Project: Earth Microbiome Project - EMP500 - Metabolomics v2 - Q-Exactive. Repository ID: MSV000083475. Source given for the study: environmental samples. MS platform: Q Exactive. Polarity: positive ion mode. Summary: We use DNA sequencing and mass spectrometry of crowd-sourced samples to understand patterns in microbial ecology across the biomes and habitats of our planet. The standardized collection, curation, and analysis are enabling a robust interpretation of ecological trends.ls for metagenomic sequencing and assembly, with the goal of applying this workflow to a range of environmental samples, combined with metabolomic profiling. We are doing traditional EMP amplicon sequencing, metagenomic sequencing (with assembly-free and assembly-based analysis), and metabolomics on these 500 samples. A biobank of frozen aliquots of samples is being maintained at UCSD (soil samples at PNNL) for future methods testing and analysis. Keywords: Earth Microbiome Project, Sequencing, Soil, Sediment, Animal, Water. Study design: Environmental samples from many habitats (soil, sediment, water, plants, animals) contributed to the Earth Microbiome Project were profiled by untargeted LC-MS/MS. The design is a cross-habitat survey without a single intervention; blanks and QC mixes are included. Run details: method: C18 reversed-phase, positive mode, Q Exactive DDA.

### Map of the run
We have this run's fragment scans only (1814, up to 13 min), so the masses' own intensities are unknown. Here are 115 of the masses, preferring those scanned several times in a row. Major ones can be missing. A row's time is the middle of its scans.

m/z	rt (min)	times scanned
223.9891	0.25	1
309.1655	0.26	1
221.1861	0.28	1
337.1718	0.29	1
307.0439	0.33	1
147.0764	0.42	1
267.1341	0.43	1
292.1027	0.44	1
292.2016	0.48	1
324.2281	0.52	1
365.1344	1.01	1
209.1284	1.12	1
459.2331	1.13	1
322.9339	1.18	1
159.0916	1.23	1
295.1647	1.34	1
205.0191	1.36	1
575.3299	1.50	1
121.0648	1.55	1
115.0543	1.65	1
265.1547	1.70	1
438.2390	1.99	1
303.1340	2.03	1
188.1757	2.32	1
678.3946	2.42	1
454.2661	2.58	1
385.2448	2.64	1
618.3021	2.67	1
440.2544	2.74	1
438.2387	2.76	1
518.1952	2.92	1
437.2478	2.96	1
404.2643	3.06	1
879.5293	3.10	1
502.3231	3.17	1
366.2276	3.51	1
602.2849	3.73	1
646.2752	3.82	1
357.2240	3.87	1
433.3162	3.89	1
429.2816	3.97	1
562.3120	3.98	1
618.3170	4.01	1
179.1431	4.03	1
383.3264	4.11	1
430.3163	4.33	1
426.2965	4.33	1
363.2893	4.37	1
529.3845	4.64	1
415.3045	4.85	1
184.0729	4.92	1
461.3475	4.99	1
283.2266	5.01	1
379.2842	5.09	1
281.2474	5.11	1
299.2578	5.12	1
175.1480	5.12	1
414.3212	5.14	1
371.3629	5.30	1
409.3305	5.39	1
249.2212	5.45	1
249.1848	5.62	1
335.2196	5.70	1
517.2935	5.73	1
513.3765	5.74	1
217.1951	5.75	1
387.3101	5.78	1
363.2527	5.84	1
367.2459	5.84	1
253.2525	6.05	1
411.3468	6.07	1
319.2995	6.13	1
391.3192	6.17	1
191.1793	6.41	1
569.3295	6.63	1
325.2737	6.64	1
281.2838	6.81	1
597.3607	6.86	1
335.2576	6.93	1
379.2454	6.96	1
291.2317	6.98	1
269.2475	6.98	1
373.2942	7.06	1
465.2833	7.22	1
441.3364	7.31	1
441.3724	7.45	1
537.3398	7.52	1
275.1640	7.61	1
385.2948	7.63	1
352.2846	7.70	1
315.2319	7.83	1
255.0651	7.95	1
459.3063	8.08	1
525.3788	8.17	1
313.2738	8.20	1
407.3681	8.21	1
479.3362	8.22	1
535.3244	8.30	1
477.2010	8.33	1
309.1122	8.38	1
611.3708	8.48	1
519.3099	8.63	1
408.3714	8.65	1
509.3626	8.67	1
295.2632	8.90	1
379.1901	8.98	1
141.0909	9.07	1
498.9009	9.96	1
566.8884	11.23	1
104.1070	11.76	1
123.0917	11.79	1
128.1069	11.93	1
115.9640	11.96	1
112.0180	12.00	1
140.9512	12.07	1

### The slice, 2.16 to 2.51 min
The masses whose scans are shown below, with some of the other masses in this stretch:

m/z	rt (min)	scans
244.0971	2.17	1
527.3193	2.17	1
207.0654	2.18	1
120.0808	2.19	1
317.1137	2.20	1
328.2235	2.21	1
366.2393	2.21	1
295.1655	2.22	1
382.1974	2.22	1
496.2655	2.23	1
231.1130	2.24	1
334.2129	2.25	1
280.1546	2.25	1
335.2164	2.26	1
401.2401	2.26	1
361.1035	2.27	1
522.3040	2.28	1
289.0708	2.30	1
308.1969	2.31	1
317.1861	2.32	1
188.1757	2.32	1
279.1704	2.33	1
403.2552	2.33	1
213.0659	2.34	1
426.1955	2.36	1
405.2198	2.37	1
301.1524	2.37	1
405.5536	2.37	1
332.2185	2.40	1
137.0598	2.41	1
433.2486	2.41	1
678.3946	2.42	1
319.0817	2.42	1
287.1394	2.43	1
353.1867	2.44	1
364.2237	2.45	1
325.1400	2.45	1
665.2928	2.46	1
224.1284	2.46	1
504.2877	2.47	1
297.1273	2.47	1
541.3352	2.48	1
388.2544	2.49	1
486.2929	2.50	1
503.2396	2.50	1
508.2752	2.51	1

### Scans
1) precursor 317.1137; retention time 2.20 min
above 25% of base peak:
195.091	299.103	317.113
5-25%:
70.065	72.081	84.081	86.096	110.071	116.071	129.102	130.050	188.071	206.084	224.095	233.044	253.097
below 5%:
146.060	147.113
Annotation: C16H17N2O5+; most likely C16H16N2O5 as [M+H]+. No structure assigned.
Ranked candidates for C16H16N2O5 [M+H]+:
- O=C(O)C(O)C(O)CC(O)c1nccc2c1[nH]c1ccccc12 (in silico) 15%
- not listed 85%
Fragment ions:
- 317.113 = precursor
- 299.103 = C16H15N2O4+ (loss of H2O)
- 253.097 = C15H13N2O2+ (loss of CH2O2 + H2O)
- 233.044 = C12H9O5+ (loss of C4H8N2)
- 224.095 = C14H12N2O+•
- 206.084 = C14H10N2+•
- 195.091 = C13H11N2+
- 188.071 = C11H10NO2+
- 146.060 = C9H8NO+
- 130.050 = C5H8NO3+
- 116.071 = C5H10NO2+
- 84.081 = C5H10N+
- 72.081 = C4H10N+
- 70.065 = C4H8N+

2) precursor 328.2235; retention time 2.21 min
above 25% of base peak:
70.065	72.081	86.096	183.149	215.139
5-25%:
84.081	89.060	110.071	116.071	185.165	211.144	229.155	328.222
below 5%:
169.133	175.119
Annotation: C16H30N3O4+; most likely C16H29N3O4 as [M+H]+. No structure assigned.
Ranked candidates for C16H29N3O4 [M+H]+:
- Ile-Pro-Val, CCC(C)C(N)C(=O)N1CCCC1C(=O)NC(C(=O)O)C(C)C 28%
- Leu-Pro-Val, CC(C)CC(N)C(=O)N1CCCC1C(=O)NC(C(=O)O)C(C)C 10%
- CCC(C)C(NC(=O)C1CCCN1C(=O)C(N)C(C)C)C(=O)O 3%
- not listed 59%
Fragment ions:
- 328.222 = precursor
- 229.155 = C11H21N2O3+ (loss of C5H9NO)
- 215.139 = C10H19N2O3+
- 211.144 = C11H19N2O2+
- 185.165 = C10H21N2O+
- 183.149 = C10H19N2O+
- 169.133 = C9H17N2O+
- 116.071 = C5H10NO2+
- 110.071 = C5H8N3+
- 86.096 = C5H12N+
- 84.081 = C5H10N+
- 72.081 = C4H10N+
- 70.065 = C4H8N+

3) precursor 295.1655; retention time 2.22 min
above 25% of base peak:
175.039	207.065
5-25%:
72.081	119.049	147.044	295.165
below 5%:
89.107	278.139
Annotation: [M+H]+ of C15H22N2O4, probably Sinapoylputrescine, COc1cc(C=CC(=O)NCCCCN)cc(OC)c1O. Class: Phenols.
Ranked candidates for C15H22N2O4 [M+H]+:
- Sinapoylputrescine, COc1cc(C=CC(=O)NCCCCN)cc(OC)c1O 71%
- not listed 29%
Fragment ions:
- 295.165 = precursor
- 278.139 = C15H20NO4+ (loss of NH3)
- 207.065 = C11H11O4+ from *C(=O)C=Cc1cc(OC)c(O)c(OC)c1
- 147.044 = C9H7O2+ coumaroyl acylium
- 119.049 = C8H7O+
- 89.107 = C4H13N2+ from *NCCCCN
- 72.081 = C4H10N+ from *CCCCN

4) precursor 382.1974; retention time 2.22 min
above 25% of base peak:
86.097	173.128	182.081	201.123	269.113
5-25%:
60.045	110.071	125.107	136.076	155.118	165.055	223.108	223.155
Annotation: [M+H]+ of C18H27N3O6; a weak lead is Ile-Ser-Tyr, CCC(C)C(N)C(=O)NC(CO)C(=O)NC(Cc1ccc(O)cc1)C(=O)O or something close to it. Class: Polypeptides.
Fragment ions:
- 269.113 = C12H17N2O5+
- 223.108 = C11H15N2O3+
- 201.123 = C9H17N2O3+
- 182.081 = C9H12NO3+
- 173.128 = C8H17N2O2+
- 165.055 = C9H9O3+
- 155.118 = C8H15N2O+
- 136.076 = C8H10NO+
- 125.107 = C7H13N2+
- 110.071 = C5H8N3+
- 86.097 = C5H12N+
- 60.045 = C2H6NO+

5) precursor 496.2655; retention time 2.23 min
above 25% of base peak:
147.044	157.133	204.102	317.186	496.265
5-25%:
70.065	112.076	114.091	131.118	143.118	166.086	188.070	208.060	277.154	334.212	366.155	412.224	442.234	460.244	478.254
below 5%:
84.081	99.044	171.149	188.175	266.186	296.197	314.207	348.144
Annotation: Losses from the precursor: H2O to 478.254, 3 H2O to 442.234. Ranked ion formulas (unconfirmed): C24H38N3O8+ 0.81. The first would be C24H37N3O8 as [M+H]+. Assuming C24H38N3O8+: peaks explained: 478.254 C24H36N3O7+, 460.244 C24H34N3O6+, 442.234 C24H32N3O5+, 412.224 C23H30N3O4+, 366.155 C18H24NO7+, 348.144 C18H22NO6+, 334.212 C18H28N3O3+, 317.186 C18H25N2O3+, 314.207 C15H28N3O4+, 296.197 C15H26N3O3+, 277.154 C15H21N2O3+, 266.186 C14H24N3O2+, 208.060 C10H10NO4+, 204.102 C12H14NO2+, 188.175 C9H22N3O+, 188.070 C11H10NO2+, 171.149 C9H19N2O+, 166.086 C9H12NO2+, 157.133 C8H17N2O+, 147.044 C9H7O2+, 143.118 C7H15N2O+, 131.118 C6H15N2O+, 114.091 C6H12NO+, 112.076 C6H10NO+, 99.044 C5H7O2+, 84.081 C5H10N+, 70.065 C4H8N+. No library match.

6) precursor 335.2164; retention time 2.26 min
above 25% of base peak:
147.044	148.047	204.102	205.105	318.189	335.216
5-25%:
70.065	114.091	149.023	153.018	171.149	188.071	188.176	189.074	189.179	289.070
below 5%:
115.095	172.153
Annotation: Losses from the precursor: NH3 to 318.189. By mass alone: 171.149 C9H19N2O+, 114.091 C6H12NO+, 70.065 C4H8N+. No confident formula. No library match.

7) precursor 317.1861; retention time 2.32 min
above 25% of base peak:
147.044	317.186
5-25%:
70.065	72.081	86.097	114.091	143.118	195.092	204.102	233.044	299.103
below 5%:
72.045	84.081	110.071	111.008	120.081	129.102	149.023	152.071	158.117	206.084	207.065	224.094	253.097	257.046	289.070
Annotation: Best ion formula, uncertain: C18H25N2O3+. This ion alone may not settle the call.
Fragment ions:
- 317.186 = precursor
- 204.102 = C12H14NO2+
- 158.117 = C8H16NO2+
- 152.071 = C8H10NO2+
- 149.023 = C8H5O3+
- 147.044 = C9H7O2+
- 143.118 = C7H15N2O+
- 129.102 = C6H13N2O+
- 120.081 = C8H10N+
- 114.091 = C6H12NO+
- 111.008 = C5H3O3+
- 86.097 = C5H12N+
- 84.081 = C5H10N+
- 72.081 = C4H10N+
- 72.045 = C3H6NO+
- 70.065 = C4H8N+

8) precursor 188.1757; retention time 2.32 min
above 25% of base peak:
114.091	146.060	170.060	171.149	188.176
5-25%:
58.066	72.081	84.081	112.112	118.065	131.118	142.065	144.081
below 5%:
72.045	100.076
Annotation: Ion formula C9H22N3O+; adduct and structure open. Class: Carboximidic acids and derivatives.
Fragment ions:
- 188.176 = precursor
- 171.149 = C9H19N2O+ (loss of NH3)
- 131.118 = C6H15N2O+ (loss of C3H7N)
- 114.091 = C6H12NO+ (loss of C3H10N2)
- 112.112 = C7H14N+ (loss of C2H8N2O)
- 100.076 = C5H10NO+ (loss of C4H12N2)
- 84.081 = C5H10N+
- 72.081 = C4H10N+
- 72.045 = C3H6NO+
- 58.066 = C3H8N+

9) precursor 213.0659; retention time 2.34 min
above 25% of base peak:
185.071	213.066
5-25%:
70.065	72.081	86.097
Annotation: C12H9N2O2+; most likely C12H8N2O2 as [M+H]+. No structure assigned.
Fragment ions:
- 213.066 = precursor
- 185.071 = C11H9N2O+ (loss of CO)

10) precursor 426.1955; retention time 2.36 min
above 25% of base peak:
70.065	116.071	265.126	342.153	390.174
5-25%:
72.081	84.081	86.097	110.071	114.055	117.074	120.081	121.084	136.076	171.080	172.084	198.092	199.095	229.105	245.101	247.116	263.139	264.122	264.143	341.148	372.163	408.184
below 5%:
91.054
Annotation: Best ion formula, uncertain: C20H29N2O8+. The selected precursor is its M+1 isotope peak.

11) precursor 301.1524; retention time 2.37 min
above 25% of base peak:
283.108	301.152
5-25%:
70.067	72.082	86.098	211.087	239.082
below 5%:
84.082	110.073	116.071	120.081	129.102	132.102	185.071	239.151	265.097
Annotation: Ion formula C15H22N2NaO3+; adduct and structure open. A better scan would help confirm this.

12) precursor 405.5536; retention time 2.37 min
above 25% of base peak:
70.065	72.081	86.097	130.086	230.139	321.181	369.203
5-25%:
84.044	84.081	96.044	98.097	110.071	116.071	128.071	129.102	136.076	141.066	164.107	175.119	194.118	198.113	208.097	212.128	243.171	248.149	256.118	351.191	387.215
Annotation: By mass alone: 164.107 C10H14NO+, 141.066 C6H9N2O2+, 136.076 C8H10NO+, 130.086 C6H12NO2+, 129.102 C6H13N2O+, 128.071 C6H10NO2+, 116.071 C5H10NO2+, 110.071 C5H8N3+, 98.097 C6H12N+, 96.044 C5H6NO+, 86.097 C5H12N+, 84.081 C5H10N+, 84.044 C4H6NO+, 72.081 C4H10N+, 70.065 C4H8N+. Commonly read as 86.097 (leucine or isoleucine immonium), 84.081 (lysine or pipecolate immonium), 70.065 (proline immonium), though other structures fit. No confident formula. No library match.

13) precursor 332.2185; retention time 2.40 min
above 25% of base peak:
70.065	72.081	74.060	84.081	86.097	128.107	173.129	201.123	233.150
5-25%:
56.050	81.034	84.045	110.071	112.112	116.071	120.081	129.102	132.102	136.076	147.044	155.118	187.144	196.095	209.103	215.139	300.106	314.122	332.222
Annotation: C15H30N3O5+; most likely C15H29N3O5 as [M+H]+. No structure assigned.
Ranked candidates for C15H29N3O5 [M+H]+:
- Thr-Val-Leu, CC(C)CC(NC(=O)C(NC(=O)C(N)C(C)O)C(C)C)C(=O)O 20%
- Thr-Val-Ile, CCC(C)C(NC(=O)C(NC(=O)C(N)C(C)O)C(C)C)C(=O)O 14%
- not listed 66%
Fragment ions:
- 332.222 = precursor
- 233.150 = C10H21N2O4+ (loss of C5H9NO)
- 215.139 = C10H19N2O3+
- 201.123 = C9H17N2O3+
- 187.144 = C9H19N2O2+
- 173.129 = C8H17N2O2+
- 155.118 = C8H15N2O+
- 147.044 = C9H7O2+
- 136.076 = C8H10NO+
- 132.102 = C6H14NO2+
- 129.102 = C6H13N2O+
- 128.107 = C7H14NO+
- 120.081 = C8H10N+
- 116.071 = C5H10NO2+
- 112.112 = C7H14N+
- 110.071 = C5H8N3+
- 86.097 = C5H12N+
- 84.081 = C5H10N+
- 84.045 = C4H6NO+
- 81.034 = C5H5O+
- 74.060 = C3H8NO+
- 72.081 = C4H10N+
- 70.065 = C4H8N+
- 56.050 = C3H6N+

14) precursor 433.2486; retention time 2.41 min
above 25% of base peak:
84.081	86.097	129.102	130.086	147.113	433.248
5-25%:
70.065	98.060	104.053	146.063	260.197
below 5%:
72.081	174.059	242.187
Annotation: C19H37N4O5S+; most likely C19H36N4O5S as [M+H]+. No structure assigned. Class: Polypeptides.
Fragment ions:
- 433.248 = precursor
- 260.197 = C12H26N3O3+
- 242.187 = C12H24N3O2+
- 174.059 = C7H12NO2S+
- 147.113 = C6H15N2O2+
- 146.063 = C6H12NOS+
- 130.086 = C6H12NO2+
- 129.102 = C6H13N2O+
- 104.053 = C4H10NS+
- 98.060 = C5H8NO+
- 86.097 = C5H12N+
- 84.081 = C5H10N+
- 72.081 = C4H10N+
- 70.065 = C4H8N+

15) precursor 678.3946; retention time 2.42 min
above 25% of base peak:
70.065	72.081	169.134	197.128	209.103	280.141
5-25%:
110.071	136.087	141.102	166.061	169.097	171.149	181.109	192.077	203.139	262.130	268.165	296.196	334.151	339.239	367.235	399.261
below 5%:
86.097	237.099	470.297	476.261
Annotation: By mass alone: 171.149 C9H19N2O+, 169.134 C9H17N2O+, 169.097 C8H13N2O2+, 141.102 C7H13N2O+, 136.087 C7H10N3+, 110.071 C5H8N3+, 72.081 C4H10N+, 70.065 C4H8N+. Commonly read as 70.065 (proline immonium), though other structures fit. No confident formula. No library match.

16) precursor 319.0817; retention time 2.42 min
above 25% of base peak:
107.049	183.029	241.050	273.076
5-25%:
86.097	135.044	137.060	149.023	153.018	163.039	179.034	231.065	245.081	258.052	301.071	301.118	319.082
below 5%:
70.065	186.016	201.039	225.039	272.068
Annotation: C16H15O7+; most likely C16H14O7 as [M+H]+. No structure assigned.
Ranked candidates for C16H14O7 [M+H]+:
- COc1c(O)cc2c(c1O)C(=O)C(O)C(c1ccc(O)cc1)O2 30%
- not listed 70%
Fragment ions:
- 319.082 = precursor
- 301.071 = C16H13O6+ (loss of H2O)
- 273.076 = C15H13O5+ (loss of CH2O2)
- 245.081 = C14H13O4+ (loss of C2H2O3)
- 241.050 = C14H9O4+ (loss of C2H6O3)
- 231.065 = C13H11O4+ (loss of C3H4O3)
- 225.039 = C10H9O6+ (loss of C6H6O)
- 201.039 = C8H9O6+
- 183.029 = C8H7O5+
- 179.034 = C9H7O4+
- 163.039 = C9H7O3+
- 153.018 = C7H5O4+
- 149.023 = C8H5O3+
- 137.060 = C8H9O2+
- 135.044 = C8H7O2+
- 107.049 = C7H7O+

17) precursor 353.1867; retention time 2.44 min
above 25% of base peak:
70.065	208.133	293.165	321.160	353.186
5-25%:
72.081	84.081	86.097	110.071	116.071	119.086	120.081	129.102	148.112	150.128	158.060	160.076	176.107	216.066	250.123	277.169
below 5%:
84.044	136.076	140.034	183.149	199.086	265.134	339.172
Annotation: C21H25N2O3+; most likely C21H24N2O3 as [M+H]+. No structure assigned.
Ranked candidates for C21H24N2O3 [M+H]+:
- CCC1=CC2CN3CCC4(O)C(=Nc5ccccc54)C(C(=O)OC)(C2)C13 7%
- CC=C1CC2CN3CCC4(Nc5ccccc5C4=O)C(C(=O)OC)(C2)C13 (in silico) 3%
- CCC1=CC2CN3CCC4(C(=O)Nc5ccccc54)C(C(=O)OC)(C2)C13 (in silico) 3%
- not listed 87%
Fragment ions:
- 353.186 = precursor
- 321.160 = C20H21N2O2+ (loss of CH4O)
- 293.165 = C19H21N2O+ (loss of C2H4O2)
- 277.169 = C19H21N2+ (loss of C2H4O3)
- 265.134 = C17H17N2O+ (loss of C4H8O2)
- 250.123 = C17H16NO+
- 216.066 = C12H10NO3+
- 208.133 = C12H18NO2+
- 199.086 = C12H11N2O+
- 183.149 = C10H19N2O+
- 176.107 = C11H14NO+
- 160.076 = C10H10NO+
- 158.060 = C10H8NO+
- 150.128 = C10H16N+
- 148.112 = C10H14N+
- 140.034 = C6H6NO3+
- 136.076 = C8H10NO+
- 129.102 = C6H13N2O+
- 120.081 = C8H10N+
- 119.086 = C9H11+
- 116.071 = C5H10NO2+
- 86.097 = C5H12N+
- 84.081 = C5H10N+
- 84.044 = C4H6NO+
- 72.081 = C4H10N+
- 70.065 = C4H8N+

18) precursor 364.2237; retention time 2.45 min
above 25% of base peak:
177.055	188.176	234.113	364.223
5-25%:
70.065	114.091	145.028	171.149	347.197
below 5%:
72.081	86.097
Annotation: C19H30N3O4+; most likely C19H29N3O4 as [M+H]+. No structure assigned.
Ranked candidates for C19H29N3O4 [M+H]+:
- COc1cc(C=CC(=O)NCCCNCCCCNC(C)=O)ccc1O (in silico) 12%
- COc1cc(C=CC(=O)NCCCCNCCCNC(C)=O)ccc1O (in silico) 6%
- not listed 82%
Fragment ions:
- 364.223 = precursor
- 347.197 = C19H27N2O4+ (loss of NH3)
- 234.113 = C13H16NO3+
- 188.176 = C9H22N3O+
- 177.055 = C10H9O3+
- 171.149 = C9H19N2O+
- 145.028 = C9H5O2+
- 114.091 = C6H12NO+
- 86.097 = C5H12N+
- 72.081 = C4H10N+
- 70.065 = C4H8N+

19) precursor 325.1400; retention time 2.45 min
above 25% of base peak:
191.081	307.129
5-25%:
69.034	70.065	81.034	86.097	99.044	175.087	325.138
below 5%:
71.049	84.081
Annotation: [M+H]+ of C15H20N2O6, probably Quinoxalinedione + 2Methyl +, Cc1cc2[nH]c(=O)c(=O)n(CC(O)C(O)C(O)CO)c2cc1C.
Ranked candidates for C15H20N2O6 [M+H]+:
- Quinoxalinedione + 2Methyl +, Cc1cc2[nH]c(=O)c(=O)n(CC(O)C(O)C(O)CO)c2cc1C 75%
- not listed 25%
Fragment ions:
- 325.138 = precursor
- 307.129 = C15H19N2O5+ (loss of H2O)
- 191.081 = C10H11N2O2+ from *n1c(=O)c(=O)[nH]c2cc(C)c(C)cc21
- 175.087 = C10H11N2O+
- 99.044 = C5H7O2+
- 86.097 = C5H12N+
- 84.081 = C5H10N+
- 81.034 = C5H5O+
- 71.049 = C4H7O+
- 70.065 = C4H8N+
- 69.034 = C4H5O+

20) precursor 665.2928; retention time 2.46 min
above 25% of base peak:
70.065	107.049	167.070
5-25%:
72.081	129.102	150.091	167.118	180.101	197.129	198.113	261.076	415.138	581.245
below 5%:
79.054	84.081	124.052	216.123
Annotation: By mass alone: 167.118 C9H15N2O+, 167.070 C9H11O3+, 150.091 C9H12NO+, 129.102 C6H13N2O+, 107.049 C7H7O+, 72.081 C4H10N+, 70.065 C4H8N+. Commonly read as 70.065 (proline immonium), though other structures fit. No confident formula. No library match.

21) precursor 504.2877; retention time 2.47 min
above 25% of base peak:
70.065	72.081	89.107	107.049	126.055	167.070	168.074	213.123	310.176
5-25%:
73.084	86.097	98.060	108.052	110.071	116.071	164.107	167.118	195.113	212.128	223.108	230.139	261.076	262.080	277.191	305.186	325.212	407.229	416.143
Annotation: By mass alone: 167.118 C9H15N2O+, 167.070 C9H11O3+, 164.107 C10H14NO+, 126.055 C6H8NO2+, 116.071 C5H10NO2+, 110.071 C5H8N3+, 107.049 C7H7O+, 98.060 C5H8NO+, 89.107 C4H13N2+, 86.097 C5H12N+, 72.081 C4H10N+, 70.065 C4H8N+. Commonly read as 86.097 (leucine or isoleucine immonium), 70.065 (proline immonium), though other structures fit. No confident formula. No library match.

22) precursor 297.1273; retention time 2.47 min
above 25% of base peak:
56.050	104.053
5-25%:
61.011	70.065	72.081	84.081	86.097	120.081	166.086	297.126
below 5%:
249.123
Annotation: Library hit: H-Met-Phe-OH; C14H20N2O3S; [M+H]+; CSCCC(N)C(=O)NC(Cc1ccccc1)C(=O)O. Belongs to Organic acids and derivatives > Carboxylic acids and derivatives.
Fragment ions:
- 297.126 = precursor
- 249.123 = C13H17N2O3+ (loss of CH4S)
- 166.086 = C9H12NO2+ from *NC(Cc1ccccc1)C(=O)O
- 120.081 = C8H10N+ phenylalanine immonium
- 104.053 = C4H10NS+ from *C(N)CCSC
- 86.097 = C5H12N+
- 84.081 = C5H10N+
- 72.081 = C4H10N+
- 70.065 = C4H8N+
- 61.011 = C2H5S+
- 56.050 = C3H6N+

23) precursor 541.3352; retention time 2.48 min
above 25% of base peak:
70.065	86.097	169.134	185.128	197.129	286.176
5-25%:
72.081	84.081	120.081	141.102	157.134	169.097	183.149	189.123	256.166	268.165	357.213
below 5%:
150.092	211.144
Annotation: Best ion formula, uncertain: C25H45N6O7+. A better scan would help confirm this.
Fragment ions:
- 357.213 = C16H29N4O5+
- 286.176 = C13H24N3O4+
- 268.165 = C13H22N3O3+
- 256.166 = C12H22N3O3+
- 211.144 = C11H19N2O2+
- 197.129 = C10H17N2O2+
- 189.123 = C8H17N2O3+
- 185.128 = C9H17N2O2+
- 183.149 = C10H19N2O+
- 169.134 = C9H17N2O+
- 169.097 = C8H13N2O2+
- 157.134 = C8H17N2O+
- 150.092 = C9H12NO+
- 141.102 = C7H13N2O+
- 120.081 = C8H10N+
- 86.097 = C5H12N+
- 84.081 = C5H10N+
- 72.081 = C4H10N+
- 70.065 = C4H8N+

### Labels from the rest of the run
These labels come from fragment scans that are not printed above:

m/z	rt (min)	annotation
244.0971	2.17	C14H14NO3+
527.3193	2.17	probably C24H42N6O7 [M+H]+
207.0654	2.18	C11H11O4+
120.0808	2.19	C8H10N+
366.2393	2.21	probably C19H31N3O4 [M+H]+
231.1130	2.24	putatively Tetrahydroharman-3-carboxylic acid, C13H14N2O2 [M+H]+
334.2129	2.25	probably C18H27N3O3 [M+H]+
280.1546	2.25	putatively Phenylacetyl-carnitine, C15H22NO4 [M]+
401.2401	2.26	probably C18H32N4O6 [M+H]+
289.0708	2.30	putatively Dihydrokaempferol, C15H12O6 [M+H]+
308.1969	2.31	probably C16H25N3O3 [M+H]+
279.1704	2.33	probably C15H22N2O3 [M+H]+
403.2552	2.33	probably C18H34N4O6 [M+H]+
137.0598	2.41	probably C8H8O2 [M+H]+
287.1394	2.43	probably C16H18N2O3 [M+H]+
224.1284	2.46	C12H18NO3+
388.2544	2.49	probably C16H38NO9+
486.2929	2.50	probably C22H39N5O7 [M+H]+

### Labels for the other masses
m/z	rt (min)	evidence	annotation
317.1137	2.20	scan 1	probably C16H16N2O5 [M+H]+
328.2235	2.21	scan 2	probably C16H29N3O4 [M+H]+
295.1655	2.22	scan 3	likely Sinapoylputrescine, C15H22N2O4 [M+H]+
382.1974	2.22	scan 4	tentatively Ile-Ser-Tyr or an isomer, C18H27N3O6 [M+H]+
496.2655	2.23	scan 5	unlabelled
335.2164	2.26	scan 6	unlabelled
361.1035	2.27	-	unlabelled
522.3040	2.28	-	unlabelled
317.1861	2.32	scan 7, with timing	probably [M+H-NH3]+ of the molecule that gives 334.2129 (C18H27N3O3)
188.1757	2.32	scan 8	C9H22N3O+
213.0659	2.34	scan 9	probably C12H8N2O2 [M+H]+
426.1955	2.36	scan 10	perhaps an isotope peak of C20H29N2O8+
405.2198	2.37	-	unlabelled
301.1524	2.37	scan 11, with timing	probably [M+Na]+ of the molecule that gives 279.1704 (C15H22N2O3)
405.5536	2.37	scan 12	unlabelled
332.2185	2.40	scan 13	probably C15H29N3O5 [M+H]+
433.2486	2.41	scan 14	probably C19H36N4O5S [M+H]+
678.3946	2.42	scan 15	unlabelled
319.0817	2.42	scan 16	probably C16H14O7 [M+H]+
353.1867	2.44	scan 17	probably C21H24N2O3 [M+H]+
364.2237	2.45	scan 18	probably C19H29N3O4 [M+H]+
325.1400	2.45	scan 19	likely Quinoxalinedione + 2Methyl +, C15H20N2O6 [M+H]+
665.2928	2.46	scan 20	unlabelled
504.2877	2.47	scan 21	unlabelled
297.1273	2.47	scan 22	putatively H-Met-Phe-OH, C14H20N2O3S [M+H]+
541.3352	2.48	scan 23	tentatively C25H45N6O7+
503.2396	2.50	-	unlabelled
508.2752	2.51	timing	probably [M+Na]+ of the molecule that gives 486.2929 (C22H39N5O7)

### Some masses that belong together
- At 2.25 min, 2 masses probably come from one molecule, C18H27N3O3: 334.2129 [M+H]+ and 317.1861 [M+H-NH3]+.
- At 2.33 min, 2 masses probably come from one molecule, C15H22N2O3: 279.1704 [M+H]+ and 301.1524 [M+Na]+.
- At 2.50 min, 2 masses probably come from one molecule, C22H39N5O7: 486.2929 [M+H]+ and 508.2752 [M+Na]+.